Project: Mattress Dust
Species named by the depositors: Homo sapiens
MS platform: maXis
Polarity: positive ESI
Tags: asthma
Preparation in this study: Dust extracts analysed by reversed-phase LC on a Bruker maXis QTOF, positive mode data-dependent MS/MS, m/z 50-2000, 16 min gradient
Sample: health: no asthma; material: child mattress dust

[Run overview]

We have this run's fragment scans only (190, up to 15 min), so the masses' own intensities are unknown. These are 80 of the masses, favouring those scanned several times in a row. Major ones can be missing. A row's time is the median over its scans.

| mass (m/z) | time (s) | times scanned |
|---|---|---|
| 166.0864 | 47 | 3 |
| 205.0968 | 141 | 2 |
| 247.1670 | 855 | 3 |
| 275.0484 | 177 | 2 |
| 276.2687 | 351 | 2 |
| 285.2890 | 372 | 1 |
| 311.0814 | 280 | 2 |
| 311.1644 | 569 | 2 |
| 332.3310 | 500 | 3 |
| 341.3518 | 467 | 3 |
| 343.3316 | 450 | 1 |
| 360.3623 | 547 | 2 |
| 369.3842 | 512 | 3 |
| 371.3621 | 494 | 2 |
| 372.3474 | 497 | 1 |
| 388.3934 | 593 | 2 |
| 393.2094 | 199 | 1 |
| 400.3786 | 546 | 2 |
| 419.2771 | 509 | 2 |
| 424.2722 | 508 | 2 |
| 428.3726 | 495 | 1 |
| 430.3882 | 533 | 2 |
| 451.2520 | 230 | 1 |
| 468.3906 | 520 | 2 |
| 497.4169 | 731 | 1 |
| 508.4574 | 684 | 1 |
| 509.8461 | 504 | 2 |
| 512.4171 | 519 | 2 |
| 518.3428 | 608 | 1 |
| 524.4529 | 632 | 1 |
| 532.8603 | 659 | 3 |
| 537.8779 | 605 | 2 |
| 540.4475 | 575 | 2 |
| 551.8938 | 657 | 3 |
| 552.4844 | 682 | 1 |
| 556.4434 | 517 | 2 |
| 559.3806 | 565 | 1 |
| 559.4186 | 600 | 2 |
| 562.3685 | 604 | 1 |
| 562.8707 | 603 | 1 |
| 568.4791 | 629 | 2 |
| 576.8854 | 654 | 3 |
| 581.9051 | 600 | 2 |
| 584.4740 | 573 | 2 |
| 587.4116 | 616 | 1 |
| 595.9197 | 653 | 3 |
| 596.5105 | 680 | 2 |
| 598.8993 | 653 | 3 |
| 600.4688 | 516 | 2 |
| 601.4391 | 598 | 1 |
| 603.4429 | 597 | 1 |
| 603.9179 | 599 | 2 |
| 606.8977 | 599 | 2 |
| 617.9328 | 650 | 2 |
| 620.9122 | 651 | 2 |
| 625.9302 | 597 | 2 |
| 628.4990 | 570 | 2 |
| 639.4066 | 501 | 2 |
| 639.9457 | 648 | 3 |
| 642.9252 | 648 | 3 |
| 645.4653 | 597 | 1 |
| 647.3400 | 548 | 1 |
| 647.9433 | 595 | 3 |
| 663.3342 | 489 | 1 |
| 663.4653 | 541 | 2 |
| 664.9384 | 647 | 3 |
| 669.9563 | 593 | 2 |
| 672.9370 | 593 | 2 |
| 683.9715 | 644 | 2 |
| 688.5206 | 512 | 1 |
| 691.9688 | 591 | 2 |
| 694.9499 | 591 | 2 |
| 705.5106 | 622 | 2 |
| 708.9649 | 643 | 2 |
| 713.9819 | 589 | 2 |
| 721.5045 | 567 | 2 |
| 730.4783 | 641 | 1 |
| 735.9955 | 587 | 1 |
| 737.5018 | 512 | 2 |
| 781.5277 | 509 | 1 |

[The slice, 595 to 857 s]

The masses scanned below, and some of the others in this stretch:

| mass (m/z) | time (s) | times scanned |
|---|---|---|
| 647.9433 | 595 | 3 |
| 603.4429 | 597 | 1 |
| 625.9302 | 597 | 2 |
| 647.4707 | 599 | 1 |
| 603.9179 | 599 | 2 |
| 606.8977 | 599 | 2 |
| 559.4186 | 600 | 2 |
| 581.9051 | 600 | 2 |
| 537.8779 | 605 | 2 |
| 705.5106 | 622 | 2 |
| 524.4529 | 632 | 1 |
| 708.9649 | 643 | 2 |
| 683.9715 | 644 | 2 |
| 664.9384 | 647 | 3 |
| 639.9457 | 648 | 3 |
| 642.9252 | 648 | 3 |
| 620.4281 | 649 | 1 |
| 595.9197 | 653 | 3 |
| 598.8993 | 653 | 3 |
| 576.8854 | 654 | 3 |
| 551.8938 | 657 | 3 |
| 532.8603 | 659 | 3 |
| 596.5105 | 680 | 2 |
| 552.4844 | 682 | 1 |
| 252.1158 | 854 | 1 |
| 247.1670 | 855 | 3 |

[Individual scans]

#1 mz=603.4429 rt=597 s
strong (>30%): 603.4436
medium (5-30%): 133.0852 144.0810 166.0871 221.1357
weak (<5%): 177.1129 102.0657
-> Likely formula C31H64O9 ([M+Na]+, ion C31H64NaO9+).
Possible structures for C31H64O9 [M+Na]+ (probability): CCCCCCCCCCCCCCCOCCOCCOCCOCCOCCOCCOCCOCCO, p=0.36; CCCCCCCCCCCCCOCCOCCOCCOCCOCCOCCOCCOCCOCC, p=0.17; CCCCCCCCCCCCOCC(C)OCC(C)OCC(C)OCCOCCOCCOCCOCCO, p=0.06; CCCCCCCCCCCCCOCC(C)OCC(C)OCCOCCOCCOCCOCCOCCO, p=0.06; none of these, p=0.35

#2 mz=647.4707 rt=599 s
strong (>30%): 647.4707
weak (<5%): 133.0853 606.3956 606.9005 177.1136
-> Likely formula C33H68O10 ([M+Na]+, ion C33H68NaO10+). This scan alone may not settle the call.
Possible structures for C33H68O10 [M+Na]+ (probability): CCCCCCCCCCCCCCCOCCOCCOCCOCCOCCOCCOCCOCCOCCO, p=0.17; CCCCCCCCCCCCOCC(C)OCC(C)OCC(C)OCCOCCOCCOCCOCCOCCO, p=0.07; CCCCCCCCCCCCCOCCOCCOCCOCCOCCOCCOCCOCCOCCOCC, p=0.06; none of these, p=0.70

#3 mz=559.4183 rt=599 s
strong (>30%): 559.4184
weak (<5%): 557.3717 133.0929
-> Ion formula probably C29H60NaO8+. This scan alone may not settle the call.

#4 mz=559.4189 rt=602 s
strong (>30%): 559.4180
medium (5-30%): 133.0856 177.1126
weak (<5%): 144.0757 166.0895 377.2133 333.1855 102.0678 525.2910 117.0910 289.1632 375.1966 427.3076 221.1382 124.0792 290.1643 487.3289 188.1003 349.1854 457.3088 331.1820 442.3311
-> Likely formula C29H60O8 ([M+Na]+, ion C29H60NaO8+). Class: Organooxygen compounds.
Possible structures for C29H60O8 [M+Na]+ (probability): CCCCCCCCCCCCCOCCOCCOCCOCCOCCOCCOCCOCC, p=0.36; CCCCCCCCCCCCCCCOCCOCCOCCOCCOCCOCCOCCO, p=0.15; CCCCCCCCCCCCOCCOCCOCCOCCOCCCCCOCCOCCO, p=0.04; none of these, p=0.45
Peaks: 117.0910 C6H13O2+; 333.1855 C14H30NaO7+; 349.1854 C14H30NaO8+; 375.1966 C16H32NaO8+ (C13H28 lost); 377.2133 C16H34NaO8+ (C13H26 lost); 427.3076 C22H44NaO6+ (C7H16O2 lost); 457.3088 C23H46NaO7+ (C6H14O lost); 487.3289 C24H48NaO8+ (C5H12 lost); 559.4180 C29H60NaO8+ (precursor)

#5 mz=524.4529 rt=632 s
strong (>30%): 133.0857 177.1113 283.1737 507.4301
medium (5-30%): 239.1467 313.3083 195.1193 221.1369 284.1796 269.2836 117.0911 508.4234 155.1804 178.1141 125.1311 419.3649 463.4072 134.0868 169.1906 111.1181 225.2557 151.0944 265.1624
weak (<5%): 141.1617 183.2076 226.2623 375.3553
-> Tentatively CCCCCCCCCCCCCCCCOCCOCCOCCOCCOCCOCCO or a related isomer (C28H58O7, [M+NH4]+). Class: Organooxygen compounds.
Possible structures for C28H58O7 [M+NH4]+ (probability): CCCCCCCCCCCCCCCCOCCOCCOCCOCCOCCOCCO, p=0.41; none of these, p=0.59
Peaks: 111.1181 C8H15+; 117.0911 C6H13O2+; 125.1311 C9H17+; 155.1804 C11H23+; 225.2557 C16H33+; 239.1467 C10H23O6+; 265.1624 C12H25O6+; 269.2836 C18H37O+; 283.1737 C12H27O7+; 507.4301 C28H59O7+ (NH3 lost); 508.4234 C27H58NO7+ (CH4 lost)

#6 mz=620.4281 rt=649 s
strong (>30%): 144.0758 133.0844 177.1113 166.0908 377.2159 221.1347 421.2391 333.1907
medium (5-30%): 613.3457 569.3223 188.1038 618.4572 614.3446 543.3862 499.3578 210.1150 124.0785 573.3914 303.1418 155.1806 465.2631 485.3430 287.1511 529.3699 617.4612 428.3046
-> Mass differences fit C3H9NO2 to 529.3699. By mass alone: 155.1806 C11H23+. Formula: undetermined. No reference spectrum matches.

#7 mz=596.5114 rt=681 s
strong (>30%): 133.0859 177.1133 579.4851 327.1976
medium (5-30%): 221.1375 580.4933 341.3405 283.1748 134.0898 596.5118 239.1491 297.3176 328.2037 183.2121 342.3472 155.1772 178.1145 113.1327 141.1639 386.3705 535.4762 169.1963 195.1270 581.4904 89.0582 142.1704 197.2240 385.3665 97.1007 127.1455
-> Tentatively CCCCCCCCCCCCCCCCCCOCCOCCOCCOCCOCCOCCOCCO or a related isomer (C32H66O8, [M+NH4]+). Class: Organooxygen compounds.
Peaks: 97.1007 C7H13+; 113.1327 C8H17+; 141.1639 C10H21+; 169.1963 C12H25+; 183.2121 C13H27+; 197.2240 C14H29+; 239.1491 C10H23O6+; 283.1748 C12H27O7+; 297.3176 C20H41O+; 579.4851 C32H67O8+ (NH3 lost); 596.5118 C32H70NO8+ (precursor)

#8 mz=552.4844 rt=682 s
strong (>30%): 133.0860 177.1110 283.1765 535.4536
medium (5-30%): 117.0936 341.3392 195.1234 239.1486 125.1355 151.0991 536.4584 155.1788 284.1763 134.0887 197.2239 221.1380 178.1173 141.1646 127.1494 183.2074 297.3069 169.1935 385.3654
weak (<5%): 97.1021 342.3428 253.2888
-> Tentatively CCCCCCCCCCCCCCCCCCOCCOCCOCCOCCOCCOCCO or a related isomer (C30H62O7, [M+NH4]+). Class: Organooxygen compounds.
Possible structures for C30H62O7 [M+NH4]+ (probability): CCCCCCCCCCCCCCCCCCOCCOCCOCCOCCOCCOCCO, p=0.41; none of these, p=0.59
Peaks: 97.1021 C7H13+; 127.1494 C9H19+; 141.1646 C10H21+; 155.1788 C11H23+; 169.1935 C12H25+; 195.1234 C8H19O5+; 197.2239 C14H29+; 239.1486 C10H23O6+; 253.2888 C18H37+; 283.1765 C12H27O7+; 535.4536 C30H63O7+ (NH3 lost)

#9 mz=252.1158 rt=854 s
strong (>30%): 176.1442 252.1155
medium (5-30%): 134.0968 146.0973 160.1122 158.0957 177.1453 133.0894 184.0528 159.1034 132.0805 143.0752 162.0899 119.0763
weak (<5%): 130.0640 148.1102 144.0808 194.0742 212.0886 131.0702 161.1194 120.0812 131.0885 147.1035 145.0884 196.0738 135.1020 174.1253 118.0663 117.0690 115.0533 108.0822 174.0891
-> Tentative formulas, best first: C12H18N3OS+ 0.40. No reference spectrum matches.

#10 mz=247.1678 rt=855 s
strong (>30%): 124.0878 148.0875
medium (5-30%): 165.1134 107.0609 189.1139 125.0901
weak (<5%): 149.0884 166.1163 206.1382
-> Ion formula probably C12H19N6+.
Peaks: 107.0609 C6H7N2+ (C6H12N4 lost); 124.0878 C6H10N3+ (C6H9N3 lost); 148.0875 C8H10N3+ (C4H9N3 lost); 165.1134 C8H13N4+ (C4H6N2 lost); 189.1139 C10H13N4+ (C2H6N2 lost)

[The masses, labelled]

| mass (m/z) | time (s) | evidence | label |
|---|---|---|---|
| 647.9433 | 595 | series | probably a PEG-type polymer or detergent, in a series 44.026 Da apart in neutral mass |
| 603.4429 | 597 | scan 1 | probably C31H64O9 [M+Na]+ |
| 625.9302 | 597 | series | probably a PEG-type polymer or detergent, in a series 44.026 Da apart in neutral mass |
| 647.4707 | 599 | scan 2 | probably C33H68O10 [M+Na]+ |
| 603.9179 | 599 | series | probably a PEG-type polymer or detergent, in a series 44.026 Da apart in neutral mass |
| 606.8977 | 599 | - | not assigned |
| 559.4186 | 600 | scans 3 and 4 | probably C29H60O8 [M+Na]+ |
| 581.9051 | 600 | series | probably a PEG-type polymer or detergent, in a series 44.026 Da apart in neutral mass |
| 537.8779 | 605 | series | probably a PEG-type polymer or detergent, in a series 44.026 Da apart in neutral mass |
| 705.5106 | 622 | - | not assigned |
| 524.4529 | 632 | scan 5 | tentatively CCCCCCCCCCCCCCCCOCCOCCOCCOCCOCCOCCO or an isomer, C28H58O7 [M+NH4]+, usually a lab contaminant |
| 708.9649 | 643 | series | probably a PEG-type polymer or detergent, in a series 44.026 Da apart in neutral mass |
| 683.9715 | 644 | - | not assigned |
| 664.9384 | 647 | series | probably a PEG-type polymer or detergent, in a series 44.026 Da apart in neutral mass |
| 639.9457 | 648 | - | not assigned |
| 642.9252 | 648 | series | probably a PEG-type polymer or detergent, in a series 44.026 Da apart in neutral mass |
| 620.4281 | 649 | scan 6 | not assigned |
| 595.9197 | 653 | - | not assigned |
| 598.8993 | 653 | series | probably a PEG-type polymer or detergent, in a series 44.026 Da apart in neutral mass |
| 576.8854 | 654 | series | probably a PEG-type polymer or detergent, in a series 44.026 Da apart in neutral mass |
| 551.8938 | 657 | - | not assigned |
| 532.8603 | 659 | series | probably a PEG-type polymer or detergent, in a series 44.026 Da apart in neutral mass |
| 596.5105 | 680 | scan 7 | tentatively CCCCCCCCCCCCCCCCCCOCCOCCOCCOCCOCCOCCOCCO or an isomer, C32H66O8 [M+NH4]+, usually a lab contaminant |
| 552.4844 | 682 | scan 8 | tentatively CCCCCCCCCCCCCCCCCCOCCOCCOCCOCCOCCOCCO or an isomer, C30H62O7 [M+NH4]+, usually a lab contaminant |
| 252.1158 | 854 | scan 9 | not assigned |
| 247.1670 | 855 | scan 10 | tentatively C12H19N6+ |